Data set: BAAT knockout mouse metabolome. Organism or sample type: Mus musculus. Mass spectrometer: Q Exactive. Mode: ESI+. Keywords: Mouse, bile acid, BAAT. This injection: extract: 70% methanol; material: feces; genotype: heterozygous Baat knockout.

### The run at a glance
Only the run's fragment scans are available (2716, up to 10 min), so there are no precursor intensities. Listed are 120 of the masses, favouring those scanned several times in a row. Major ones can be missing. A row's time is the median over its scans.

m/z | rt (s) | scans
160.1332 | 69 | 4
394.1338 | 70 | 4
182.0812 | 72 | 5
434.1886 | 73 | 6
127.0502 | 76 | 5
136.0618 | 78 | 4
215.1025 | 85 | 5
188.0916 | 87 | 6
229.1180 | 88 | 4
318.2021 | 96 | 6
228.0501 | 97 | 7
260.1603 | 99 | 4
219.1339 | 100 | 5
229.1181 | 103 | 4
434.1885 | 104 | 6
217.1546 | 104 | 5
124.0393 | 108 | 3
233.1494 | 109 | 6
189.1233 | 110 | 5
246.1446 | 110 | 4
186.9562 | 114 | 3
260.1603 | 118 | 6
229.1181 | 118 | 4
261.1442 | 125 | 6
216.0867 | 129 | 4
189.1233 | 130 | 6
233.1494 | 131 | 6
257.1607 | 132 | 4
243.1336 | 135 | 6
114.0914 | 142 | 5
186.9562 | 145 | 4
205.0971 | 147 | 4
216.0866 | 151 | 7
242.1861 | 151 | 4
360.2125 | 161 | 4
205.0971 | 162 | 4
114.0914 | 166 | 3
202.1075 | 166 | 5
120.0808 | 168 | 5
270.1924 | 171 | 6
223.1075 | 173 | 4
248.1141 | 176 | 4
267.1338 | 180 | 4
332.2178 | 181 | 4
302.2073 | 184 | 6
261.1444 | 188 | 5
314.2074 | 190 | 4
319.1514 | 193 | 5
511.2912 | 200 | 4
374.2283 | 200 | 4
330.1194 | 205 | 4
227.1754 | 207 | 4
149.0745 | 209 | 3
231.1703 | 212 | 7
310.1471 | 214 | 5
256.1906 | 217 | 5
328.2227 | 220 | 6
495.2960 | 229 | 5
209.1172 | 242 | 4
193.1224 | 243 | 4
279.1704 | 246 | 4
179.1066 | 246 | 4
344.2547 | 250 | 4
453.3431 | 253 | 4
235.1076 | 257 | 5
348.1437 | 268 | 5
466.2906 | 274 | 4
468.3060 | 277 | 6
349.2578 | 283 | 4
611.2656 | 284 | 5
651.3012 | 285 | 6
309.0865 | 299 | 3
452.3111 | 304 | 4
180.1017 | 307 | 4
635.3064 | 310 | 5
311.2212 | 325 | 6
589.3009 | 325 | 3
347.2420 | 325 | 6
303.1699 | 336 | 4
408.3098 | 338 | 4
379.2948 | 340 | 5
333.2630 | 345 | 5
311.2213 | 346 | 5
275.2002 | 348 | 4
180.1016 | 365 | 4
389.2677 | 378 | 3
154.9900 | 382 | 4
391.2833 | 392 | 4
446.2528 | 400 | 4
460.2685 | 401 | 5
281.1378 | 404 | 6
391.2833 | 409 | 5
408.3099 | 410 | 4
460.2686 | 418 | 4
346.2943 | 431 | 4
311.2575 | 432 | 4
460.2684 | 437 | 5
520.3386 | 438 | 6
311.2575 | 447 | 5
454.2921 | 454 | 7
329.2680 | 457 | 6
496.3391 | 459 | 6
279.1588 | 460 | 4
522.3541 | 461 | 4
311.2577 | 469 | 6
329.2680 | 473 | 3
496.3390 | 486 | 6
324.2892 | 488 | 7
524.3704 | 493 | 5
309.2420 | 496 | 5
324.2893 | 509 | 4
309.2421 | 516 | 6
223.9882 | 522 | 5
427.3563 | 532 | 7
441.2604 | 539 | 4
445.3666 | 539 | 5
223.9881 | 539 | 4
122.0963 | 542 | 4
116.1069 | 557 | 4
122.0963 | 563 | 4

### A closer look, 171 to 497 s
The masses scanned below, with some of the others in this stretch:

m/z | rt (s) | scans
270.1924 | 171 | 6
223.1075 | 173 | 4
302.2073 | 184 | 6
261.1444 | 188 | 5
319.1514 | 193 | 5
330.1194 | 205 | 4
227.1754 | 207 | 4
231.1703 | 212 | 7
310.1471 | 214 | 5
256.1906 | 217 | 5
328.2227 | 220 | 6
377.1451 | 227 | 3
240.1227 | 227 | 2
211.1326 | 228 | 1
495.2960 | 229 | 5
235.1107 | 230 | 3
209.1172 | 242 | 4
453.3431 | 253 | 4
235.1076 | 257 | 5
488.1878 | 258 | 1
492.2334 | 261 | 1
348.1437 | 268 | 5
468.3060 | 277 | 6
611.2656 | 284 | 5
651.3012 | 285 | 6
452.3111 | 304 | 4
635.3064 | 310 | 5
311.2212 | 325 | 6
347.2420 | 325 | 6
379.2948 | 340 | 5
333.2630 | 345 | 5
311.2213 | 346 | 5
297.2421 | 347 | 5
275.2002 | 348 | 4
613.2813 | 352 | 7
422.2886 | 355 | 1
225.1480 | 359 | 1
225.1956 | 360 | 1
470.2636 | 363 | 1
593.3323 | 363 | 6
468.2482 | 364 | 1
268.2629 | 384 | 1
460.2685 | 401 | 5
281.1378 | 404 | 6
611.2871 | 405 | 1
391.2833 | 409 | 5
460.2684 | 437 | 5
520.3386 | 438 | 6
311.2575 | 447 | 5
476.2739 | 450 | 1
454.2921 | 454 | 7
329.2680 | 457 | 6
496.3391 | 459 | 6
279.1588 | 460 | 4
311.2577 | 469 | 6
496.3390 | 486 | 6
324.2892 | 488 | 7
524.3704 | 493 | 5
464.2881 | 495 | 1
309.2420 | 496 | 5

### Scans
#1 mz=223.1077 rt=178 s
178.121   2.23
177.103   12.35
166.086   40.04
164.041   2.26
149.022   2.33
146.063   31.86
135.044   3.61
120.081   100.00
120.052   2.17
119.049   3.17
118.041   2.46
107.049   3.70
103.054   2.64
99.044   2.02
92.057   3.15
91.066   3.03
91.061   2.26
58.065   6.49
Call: [M+H]+ of C11H14N2O3; probably Glycyl-phenylalanine, NCC(=O)NC(Cc1ccccc1)C(=O)O or a near isomer. Estimated probability 0.90. Likely class: Carboxylic acids and derivatives.
Annotated peaks: 58.065: C3H8N+ | 120.081: C8H10N+ | 166.086: C9H12NO2+ | 177.103: C10H13N2O+

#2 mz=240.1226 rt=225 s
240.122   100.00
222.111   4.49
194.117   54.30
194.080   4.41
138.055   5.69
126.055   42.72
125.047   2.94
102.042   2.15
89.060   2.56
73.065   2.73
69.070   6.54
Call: Ion C12H18NO4+, likely [M+H]+ of C12H17NO4; structure open. Estimated probability 0.99. Likely class: Carboxylic acids and derivatives.
Annotated peaks: 69.070: C5H9+ | 73.065: C4H9O+ | 89.060: C4H9O2+ | 126.055: C6H8NO2+ | 138.055: C7H8NO2+ | 194.080: C10H12NO3+ | 194.117: C11H16NO2+ | 222.111: C12H16NO3+ | 240.122: precursor
Ranked candidates for C12H17NO4 [M+H]+: Cc1c(O)c(=O)ccn1C(CC(C)C)C(=O)O, p=0.14 | Cc1cc(O)cc(=O)n1C(CC(C)C)C(=O)O, p=0.10 | CCC(C)C(C(=O)O)n1ccc(=O)c(O)c1C, p=0.04 | none of these, p=0.72

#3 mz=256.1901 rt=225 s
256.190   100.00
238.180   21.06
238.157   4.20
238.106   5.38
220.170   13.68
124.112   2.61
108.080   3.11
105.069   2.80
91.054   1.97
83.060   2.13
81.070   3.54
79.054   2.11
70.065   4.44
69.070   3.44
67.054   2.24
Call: Ion C14H26NO3+, likely [M+H]+ of C14H25NO3; structure open. Estimated probability 0.79.
Annotated peaks: 67.054: C5H7+ | 69.070: C5H9+ | 70.065: C4H8N+ | 79.054: C6H7+ | 81.070: C6H9+ | 91.054: C7H7+ | 105.069: C8H9+ | 108.080: C7H10N+ | 124.112: C8H14N+ | 220.170: C14H22NO+ | 238.157: C14H22O3+• | 238.180: C14H24NO2+ | 256.190: precursor

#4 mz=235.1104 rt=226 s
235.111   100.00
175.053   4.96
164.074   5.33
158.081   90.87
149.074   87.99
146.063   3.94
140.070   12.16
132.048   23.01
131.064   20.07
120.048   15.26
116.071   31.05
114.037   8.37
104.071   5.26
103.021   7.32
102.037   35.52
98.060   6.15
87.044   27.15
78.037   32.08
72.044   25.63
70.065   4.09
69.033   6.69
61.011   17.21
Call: Ion C9H19N2O3S+, likely [M+H]+ of C9H18N2O3S; structure open. Estimated probability 0.95.
Annotated peaks: 61.011: C2H5S+ | 69.033: C4H5O+ | 70.065: C4H8N+ | 72.044: C3H6NO+ | 78.037: C2H8NS+ | 87.044: C4H7O2+ | 98.060: C5H8NO+ | 102.037: C4H8NS+ | 103.021: C4H7OS+ | 104.071: C4H10NO2+ | 114.037: C5H8NS+ | 116.071: C5H10NO2+ | 120.048: C4H10NOS+ | 131.064: C5H11N2S+ | 132.048: C5H10NOS+ | 140.070: C7H10NO2+ | 146.063: C6H12NOS+ | 149.074: C5H13N2OS+ | 158.081: C7H12NO3+ | 164.074: C6H14NO2S+ | 175.053: C6H11N2O2S+ | 235.111: precursor
Ranked candidates for C9H18N2O3S [M+H]+: CC(O)CC(=O)NCCC(=O)NCCS (in silico), p=0.13 | none of these, p=0.87

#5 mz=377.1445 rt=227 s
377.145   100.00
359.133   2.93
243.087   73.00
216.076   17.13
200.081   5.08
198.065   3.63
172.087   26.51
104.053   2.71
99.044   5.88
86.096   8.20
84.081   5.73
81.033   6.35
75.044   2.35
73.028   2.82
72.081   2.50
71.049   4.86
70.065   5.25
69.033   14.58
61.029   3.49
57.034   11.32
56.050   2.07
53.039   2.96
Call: Putatively Riboflavin (C17H20N4O6, [M+H]+): Cc1cc2nc3c(=O)[nH]c(=O)nc-3n(CC(O)C(O)C(O)CO)c2cc1C. Compound class: Pteridines and derivatives.
Annotated peaks: 53.039: C4H5+ | 57.034: C3H5O+ | 61.029: C2H5O2+ | 69.033: C4H5O+ | 71.049: C4H7O+ | 73.028: C3H5O2+ | 75.044: C3H7O2+ | 81.033: C5H5O+ | 99.044: C5H7O2+ | 172.087: C10H10N3+ | 200.081: C11H10N3O+ | 216.076: C11H10N3O2+ | 243.087: C12H11N4O2+ (piece *n1c2nc(=O)[nH]c(=O)c-2nc2cc(C)c(C)cc21) | 359.133: C17H19N4O5+ | 377.145: precursor

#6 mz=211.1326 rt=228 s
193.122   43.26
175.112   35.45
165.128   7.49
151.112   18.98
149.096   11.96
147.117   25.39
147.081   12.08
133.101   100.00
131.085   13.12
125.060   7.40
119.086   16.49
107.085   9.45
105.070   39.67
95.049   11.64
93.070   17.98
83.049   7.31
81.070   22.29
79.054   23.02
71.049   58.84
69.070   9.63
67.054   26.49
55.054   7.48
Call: The ion is C12H19O3+. Estimated probability 1.00.
Annotated peaks: 55.054: C4H7+ | 67.054: C5H7+ | 69.070: C5H9+ | 71.049: C4H7O+ | 79.054: C6H7+ | 81.070: C6H9+ | 83.049: C5H7O+ | 93.070: C7H9+ | 95.049: C6H7O+ | 105.070: C8H9+ | 107.085: C8H11+ | 119.086: C9H11+ | 125.060: C7H9O2+ | 131.085: C10H11+ | 133.101: C10H13+ | 147.081: C10H11O+ | 147.117: C11H15+ | 149.096: C10H13O+ | 151.112: C10H15O+ | 165.128: C11H17O+ | 175.112: C12H15O+ | 193.122: C12H17O2+

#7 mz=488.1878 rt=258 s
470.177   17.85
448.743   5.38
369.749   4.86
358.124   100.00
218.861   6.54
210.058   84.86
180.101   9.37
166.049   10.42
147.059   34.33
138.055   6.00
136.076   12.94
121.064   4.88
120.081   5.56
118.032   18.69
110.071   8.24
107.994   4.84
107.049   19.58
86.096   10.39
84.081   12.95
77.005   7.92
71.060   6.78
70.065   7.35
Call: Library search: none. Ranked ion formulas (unconfirmed): C21H34N3O6S2+ 0.50. Losses from the precursor: H2O to 470.177. Small ions: 138.055 C7H8NO2+, 136.076 C8H10NO+, 120.081 C8H10N+, 110.071 C5H8N3+, 107.049 C7H7O+, 86.096 C5H12N+, 84.081 C5H10N+, 71.060 C3H7N2+, 70.065 C4H8N+.

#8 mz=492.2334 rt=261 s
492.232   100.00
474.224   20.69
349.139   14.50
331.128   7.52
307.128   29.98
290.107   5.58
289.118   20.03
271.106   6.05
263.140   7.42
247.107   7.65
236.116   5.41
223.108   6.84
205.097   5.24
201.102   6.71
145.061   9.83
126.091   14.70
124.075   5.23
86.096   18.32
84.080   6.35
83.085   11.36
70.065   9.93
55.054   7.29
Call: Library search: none. Ranked ion formulas (unconfirmed): C24H34N3O8+ 0.82. The first would be C24H33N3O8 as [M+H]+. If C24H34N3O8+: assigned product ions: 474.224 C24H32N3O7+, 349.139 C17H21N2O6+, 331.128 C17H19N2O5+, 307.128 C15H19N2O5+, 289.118 C15H17N2O4+, 271.106 C15H15N2O3+, 247.107 C13H15N2O3+, 223.108 C11H15N2O3+, 205.097 C11H13N2O2+, 201.102 C12H13N2O+, 145.061 C5H9N2O3+, 126.091 C7H12NO+, 124.075 C7H10NO+, 86.096 C5H12N+, 84.080 C5H10N+, 83.085 C6H11+, 70.065 C4H8N+, 55.054 C4H7+. Losses from the precursor: H2O to 474.224.

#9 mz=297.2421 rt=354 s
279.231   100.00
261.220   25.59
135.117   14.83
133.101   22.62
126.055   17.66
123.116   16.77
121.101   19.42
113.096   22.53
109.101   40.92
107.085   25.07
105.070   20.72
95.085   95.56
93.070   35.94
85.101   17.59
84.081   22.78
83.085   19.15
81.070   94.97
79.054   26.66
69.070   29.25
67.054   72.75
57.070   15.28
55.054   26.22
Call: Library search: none. No confident formula. Losses from the precursor: H2O to 279.231. Small ions: 135.117 C10H15+, 123.116 C9H15+, 121.101 C9H13+, 113.096 C7H13O+, 109.101 C8H13+, 107.085 C8H11+, 95.085 C7H11+, 93.070 C7H9+, 85.101 C6H13+, 84.081 C5H10N+, 83.085 C6H11+, 81.070 C6H9+, 79.054 C6H7+, 69.070 C5H9+, 67.054 C5H7+, 57.070 C4H9+, 55.054 C4H7+.

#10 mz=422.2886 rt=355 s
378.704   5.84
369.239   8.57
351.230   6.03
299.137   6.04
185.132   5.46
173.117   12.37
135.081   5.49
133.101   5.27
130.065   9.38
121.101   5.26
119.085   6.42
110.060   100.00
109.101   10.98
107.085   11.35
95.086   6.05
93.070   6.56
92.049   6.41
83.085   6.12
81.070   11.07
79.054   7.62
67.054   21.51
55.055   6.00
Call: Ion formula probably C24H40NO5+. Estimated probability 0.88. Likely class: Steroids and steroid derivatives. A better scan would help confirm this.
Annotated peaks: 55.055: C4H7+ | 67.054: C5H7+ | 79.054: C6H7+ | 81.070: C6H9+ | 83.085: C6H11+ | 93.070: C7H9+ | 95.086: C7H11+ | 107.085: C8H11+ | 109.101: C8H13+ | 119.085: C9H11+ | 121.101: C9H13+ | 133.101: C10H13+ | 135.081: C9H11O+ | 173.117: C9H17O3+ | 185.132: C14H17+

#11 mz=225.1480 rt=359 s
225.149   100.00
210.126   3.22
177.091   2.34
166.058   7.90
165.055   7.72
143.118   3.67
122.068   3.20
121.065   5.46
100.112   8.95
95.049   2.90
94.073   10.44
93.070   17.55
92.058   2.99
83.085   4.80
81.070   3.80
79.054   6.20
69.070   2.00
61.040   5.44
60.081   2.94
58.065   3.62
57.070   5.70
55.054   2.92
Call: Ion C13H21O3+, likely [M+H]+ of C13H20O3; structure open. Estimated probability 0.82.
Annotated peaks: 55.054: C4H7+ | 57.070: C4H9+ | 69.070: C5H9+ | 79.054: C6H7+ | 81.070: C6H9+ | 83.085: C6H11+ | 93.070: C7H9+ | 95.049: C6H7O+ | 121.065: C8H9O+ | 177.091: C11H13O2+ | 210.126: C12H18O3+• | 225.149: precursor

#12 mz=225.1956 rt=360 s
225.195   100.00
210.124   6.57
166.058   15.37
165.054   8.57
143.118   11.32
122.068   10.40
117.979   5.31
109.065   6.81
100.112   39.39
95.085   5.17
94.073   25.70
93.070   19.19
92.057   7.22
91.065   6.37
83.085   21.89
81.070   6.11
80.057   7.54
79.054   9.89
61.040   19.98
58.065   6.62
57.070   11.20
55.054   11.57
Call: [M+H]+ of C13H24N2O, probably Dicyclohexylurea, O=C(NC1CCCCC1)NC1CCCCC1. A better scan would help confirm this. Estimated probability 0.85.
Annotated peaks: 55.054: C4H7+ | 57.070: C4H9+ | 58.065: C3H8N+ | 79.054: C6H7+ | 81.070: C6H9+ | 83.085: C6H11+ (piece *C1CCCCC1) | 93.070: C7H9+ | 95.085: C7H11+ | 100.112: C6H14N+ (piece *NC1CCCCC1) | 109.065: C7H9O+ | 143.118: C7H15N2O+ (piece *NC(=O)NC1CCCCC1) | 225.195: precursor
Ranked candidates for C13H24N2O [M+H]+: Dicyclohexylurea, O=C(NC1CCCCC1)NC1CCCCC1, p=0.85 | none of these, p=0.15

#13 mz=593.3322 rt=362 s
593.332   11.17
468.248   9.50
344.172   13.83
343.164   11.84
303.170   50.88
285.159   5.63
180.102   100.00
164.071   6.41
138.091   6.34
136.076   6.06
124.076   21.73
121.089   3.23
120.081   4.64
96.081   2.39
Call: [M+H]+ of C33H44N4O6, probably Urobilinogen, CCC1=C(C)C(Cc2[nH]c(Cc3[nH]c(CC4NC(=O)C(C)=C4CC)c(C)c3CCC(=O)O)c(CCC(=O)O)c2C)NC1=O. Estimated probability 0.71. Likely class: Tetrapyrroles and derivatives.
Annotated peaks: 120.081: C8H10N+ | 124.076: C7H10NO+ | 136.076: C8H10NO+ | 138.091: C8H12NO+ | 164.071: C9H10NO2+ | 180.102: C10H14NO2+ | 285.159: C17H21N2O2+ | 303.170: C17H23N2O3+ | 343.164: C19H23N2O4+ | 344.172: C19H24N2O4+• | 468.248: C26H34N3O5+ | 593.332: precursor
Ranked candidates for C33H44N4O6 [M+H]+: Urobilinogen, CCC1=C(C)C(Cc2[nH]c(Cc3[nH]c(CC4NC(=O)C(C)=C4CC)c(C)c3CCC(=O)O)c(CCC(=O)O)c2C)NC1=O, p=0.71 | CCC1=C(C)C(Cc2[nH]c(Cc3[nH]c(CC4NC(=O)C(CC)=C4C)c(C)c3CCC(=O)O)c(CCC(=O)O)c2C)NC1=O, p=0.06 | none of these, p=0.23

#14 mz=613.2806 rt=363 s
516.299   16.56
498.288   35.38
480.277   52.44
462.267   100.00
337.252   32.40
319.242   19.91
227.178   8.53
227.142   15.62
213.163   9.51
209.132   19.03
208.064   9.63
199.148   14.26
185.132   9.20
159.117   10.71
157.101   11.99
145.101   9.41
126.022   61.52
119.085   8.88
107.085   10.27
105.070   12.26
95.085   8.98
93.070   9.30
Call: The ion is C26H49N2O10S2+. Estimated probability 0.97. Likely class: Steroids and steroid derivatives.
Annotated peaks: 93.070: C7H9+ | 95.085: C7H11+ | 105.070: C8H9+ | 107.085: C8H11+ | 119.085: C9H11+ | 126.022: C2H8NO3S+ | 145.101: C11H13+ | 157.101: C12H13+ | 159.117: C12H15+ | 185.132: C14H17+ | 199.148: C15H19+ | 208.064: C7H14NO4S+ | 213.163: C16H21+ | 227.142: C16H19O+ | 227.178: C17H23+ | 516.299: C26H46NO7S+

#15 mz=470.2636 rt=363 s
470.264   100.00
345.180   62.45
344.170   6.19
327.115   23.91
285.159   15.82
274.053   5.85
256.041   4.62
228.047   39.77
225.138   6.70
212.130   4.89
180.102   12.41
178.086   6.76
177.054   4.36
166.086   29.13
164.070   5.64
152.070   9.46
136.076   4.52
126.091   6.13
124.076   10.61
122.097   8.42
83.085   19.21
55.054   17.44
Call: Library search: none. No confident formula. Small ions: 152.070 C8H10NO2+, 136.076 C8H10NO+, 126.091 C7H12NO+, 124.076 C7H10NO+, 122.097 C8H12N+, 83.085 C6H11+, 55.054 C4H7+.

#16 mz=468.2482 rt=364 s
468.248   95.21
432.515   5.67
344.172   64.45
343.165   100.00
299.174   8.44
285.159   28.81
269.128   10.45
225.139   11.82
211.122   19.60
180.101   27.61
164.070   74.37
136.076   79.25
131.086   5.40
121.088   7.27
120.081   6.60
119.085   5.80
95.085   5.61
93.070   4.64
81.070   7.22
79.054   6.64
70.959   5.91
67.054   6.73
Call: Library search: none. Ranked ion formulas (unconfirmed): C26H34N3O5+ 0.66. The first would be C26H33N3O5 as [M+H]+. If C26H34N3O5+: peaks explained: 343.165 C19H23N2O4+, 299.174 C18H23N2O2+, 285.159 C17H21N2O2+, 269.128 C16H17N2O2+, 225.139 C15H17N2+, 211.122 C14H15N2+, 180.101 C10H14NO2+, 164.070 C9H10NO2+, 136.076 C8H10NO+, 131.086 C10H11+, 120.081 C8H10N+, 119.085 C9H11+, 95.085 C7H11+, 93.070 C7H9+, 81.070 C6H9+, 79.054 C6H7+, 67.054 C5H7+.

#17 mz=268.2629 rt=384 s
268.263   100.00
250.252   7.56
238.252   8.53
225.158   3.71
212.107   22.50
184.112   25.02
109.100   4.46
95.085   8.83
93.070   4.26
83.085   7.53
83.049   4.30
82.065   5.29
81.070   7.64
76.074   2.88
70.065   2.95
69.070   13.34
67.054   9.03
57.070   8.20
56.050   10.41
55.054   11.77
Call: The ion is C17H34NO+. Estimated probability 0.99.
Annotated peaks: 55.054: C4H7+ | 56.050: C3H6N+ | 57.070: C4H9+ | 67.054: C5H7+ | 69.070: C5H9+ | 70.065: C4H8N+ | 81.070: C6H9+ | 82.065: C5H8N+ | 83.049: C5H7O+ | 83.085: C6H11+ | 93.070: C7H9+ | 95.085: C7H11+ | 109.100: C8H13+ | 238.252: C16H32N+ | 250.252: C17H32N+ | 268.263: precursor

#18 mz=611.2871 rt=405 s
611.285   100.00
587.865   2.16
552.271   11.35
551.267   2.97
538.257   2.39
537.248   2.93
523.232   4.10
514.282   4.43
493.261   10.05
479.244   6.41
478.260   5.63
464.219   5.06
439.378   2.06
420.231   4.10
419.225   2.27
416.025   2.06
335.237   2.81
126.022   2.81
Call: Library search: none. No confident formula. Losses from the precursor: C2H4O2 to 551.267, C5H8O4 to 479.244.

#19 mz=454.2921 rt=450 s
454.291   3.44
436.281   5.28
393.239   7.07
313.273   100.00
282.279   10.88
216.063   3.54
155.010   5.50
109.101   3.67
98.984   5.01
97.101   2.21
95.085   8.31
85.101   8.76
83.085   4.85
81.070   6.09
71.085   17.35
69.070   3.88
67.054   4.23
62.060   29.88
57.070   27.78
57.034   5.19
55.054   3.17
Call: Fragments are those of a lysophosphatidylethanolamine. Mass fits LPE 16:0, C21H44NO7P, as [M+H]+.
Annotated peaks: 57.034: C3H5O+ | 57.070: C4H9+ | 62.060: C2H8NO+ | 67.054: C5H7+ | 71.085: C5H11+ | 81.070: C6H9+ | 83.085: C6H11+ | 85.101: C6H13+ | 95.085: C7H11+ | 98.984: H4O4P+ | 155.010: C3H8O5P+ | 282.279: C18H36NO+ | 313.273: C19H37O3+ | 393.239: C19H38O6P+ | 436.281: C21H43NO6P+ | 454.291: precursor

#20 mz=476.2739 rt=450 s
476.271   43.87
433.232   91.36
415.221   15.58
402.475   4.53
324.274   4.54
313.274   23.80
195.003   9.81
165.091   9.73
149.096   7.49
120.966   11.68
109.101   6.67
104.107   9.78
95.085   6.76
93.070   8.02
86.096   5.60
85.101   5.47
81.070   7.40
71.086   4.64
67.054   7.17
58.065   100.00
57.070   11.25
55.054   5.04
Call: Elutes with scan 19, and the two masses fit one molecule, C21H44NO7P, as [M+H]+ there and [M+Na]+ here. A weak lead: LPE 16:0, C21H44NO7P, [M+Na]+. Estimated probability 0.60.
Annotated peaks: 55.054: C4H7+ | 57.070: C4H9+ | 58.065: C3H8N+ | 67.054: C5H7+ | 71.086: C5H11+ | 81.070: C6H9+ | 85.101: C6H13+ | 86.096: C5H12N+ | 93.070: C7H9+ | 95.085: C7H11+ | 104.107: C5H14NO+ | 109.101: C8H13+ | 149.096: C10H13O+ | 165.091: C10H13O2+ | 195.003: C3H9NaO6P+ | 313.274: C19H37O3+ | 415.221: C19H37NaO6P+ | 433.232: C19H39NaO7P+ | 476.271: precursor

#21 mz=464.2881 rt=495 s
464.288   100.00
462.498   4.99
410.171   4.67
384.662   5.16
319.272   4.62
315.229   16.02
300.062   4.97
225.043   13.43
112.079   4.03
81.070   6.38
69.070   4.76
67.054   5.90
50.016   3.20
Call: Likely siloxane background ion. A better scan would help confirm this. Estimated probability 0.93.

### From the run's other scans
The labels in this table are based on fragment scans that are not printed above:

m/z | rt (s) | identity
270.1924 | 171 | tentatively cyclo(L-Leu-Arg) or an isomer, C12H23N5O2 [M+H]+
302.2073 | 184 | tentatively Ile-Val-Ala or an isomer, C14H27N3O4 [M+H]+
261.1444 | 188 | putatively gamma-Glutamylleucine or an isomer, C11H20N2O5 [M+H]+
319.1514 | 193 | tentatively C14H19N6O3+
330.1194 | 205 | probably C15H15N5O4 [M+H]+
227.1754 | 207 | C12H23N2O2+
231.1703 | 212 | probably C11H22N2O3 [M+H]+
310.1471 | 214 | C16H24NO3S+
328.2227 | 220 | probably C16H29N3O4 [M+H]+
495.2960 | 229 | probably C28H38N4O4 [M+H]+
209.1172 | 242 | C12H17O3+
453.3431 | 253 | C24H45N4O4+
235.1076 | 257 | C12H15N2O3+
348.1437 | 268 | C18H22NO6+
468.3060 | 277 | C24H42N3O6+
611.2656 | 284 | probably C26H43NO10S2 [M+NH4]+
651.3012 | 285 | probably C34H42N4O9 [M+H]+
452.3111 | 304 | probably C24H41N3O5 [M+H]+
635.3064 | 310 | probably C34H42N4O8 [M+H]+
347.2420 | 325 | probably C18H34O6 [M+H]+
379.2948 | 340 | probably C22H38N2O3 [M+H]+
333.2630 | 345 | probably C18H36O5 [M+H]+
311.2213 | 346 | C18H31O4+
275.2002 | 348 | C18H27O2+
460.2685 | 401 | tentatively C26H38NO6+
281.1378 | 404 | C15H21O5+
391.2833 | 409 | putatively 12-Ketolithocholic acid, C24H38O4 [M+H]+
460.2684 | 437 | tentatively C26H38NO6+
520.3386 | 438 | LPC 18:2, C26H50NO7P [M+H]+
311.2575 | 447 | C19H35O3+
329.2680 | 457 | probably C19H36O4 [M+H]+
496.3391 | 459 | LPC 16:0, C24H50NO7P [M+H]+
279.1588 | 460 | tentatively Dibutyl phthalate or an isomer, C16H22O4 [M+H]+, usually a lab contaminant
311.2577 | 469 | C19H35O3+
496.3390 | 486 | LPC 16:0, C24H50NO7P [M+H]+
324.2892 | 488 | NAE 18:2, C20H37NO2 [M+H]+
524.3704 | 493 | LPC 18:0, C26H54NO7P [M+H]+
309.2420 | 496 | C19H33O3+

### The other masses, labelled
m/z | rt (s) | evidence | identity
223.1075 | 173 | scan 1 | likely Glycyl-phenylalanine or an isomer, C11H14N2O3 [M+H]+
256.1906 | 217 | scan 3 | probably C14H25NO3 [M+H]+
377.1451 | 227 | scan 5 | putatively Riboflavin, C17H20N4O6 [M+H]+
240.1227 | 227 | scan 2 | probably C12H17NO4 [M+H]+
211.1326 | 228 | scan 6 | C12H19O3+
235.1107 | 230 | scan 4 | probably C9H18N2O3S [M+H]+
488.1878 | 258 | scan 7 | no label
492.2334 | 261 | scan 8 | no label
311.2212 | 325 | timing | probably [M+H-2H2O]+ of the molecule that gives 347.2420 (C18H34O6)
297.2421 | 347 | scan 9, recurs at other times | no label (perhaps background, or a peak's tail)
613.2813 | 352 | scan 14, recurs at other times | C26H49N2O10S2+ (perhaps background, or a peak's tail)
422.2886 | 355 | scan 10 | tentatively C24H40NO5+
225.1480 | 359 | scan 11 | probably C13H20O3 [M+H]+
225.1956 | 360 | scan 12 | likely Dicyclohexylurea, C13H24N2O [M+H]+, usually a lab contaminant
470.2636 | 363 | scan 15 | no label
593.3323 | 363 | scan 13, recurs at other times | likely Urobilinogen, C33H44N4O6 [M+H]+ (perhaps background, or a peak's tail)
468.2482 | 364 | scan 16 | no label
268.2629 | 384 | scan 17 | C17H34NO+
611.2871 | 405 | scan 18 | no label
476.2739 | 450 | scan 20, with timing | probably [M+Na]+ of the molecule that gives 454.2921 (LPE 16:0)
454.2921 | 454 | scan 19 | LPE 16:0, C21H44NO7P [M+H]+
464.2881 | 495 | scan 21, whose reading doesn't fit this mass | no label

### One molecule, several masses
- At 325 s, 2 masses probably come from one molecule, C18H34O6: 347.2420 [M+H]+ and 311.2212 [M+H-2H2O]+.
- At 454 s, 2 masses probably come from one molecule, LPE 16:0 (C21H44NO7P): 454.2921 [M+H]+ and 476.2739 [M+Na]+.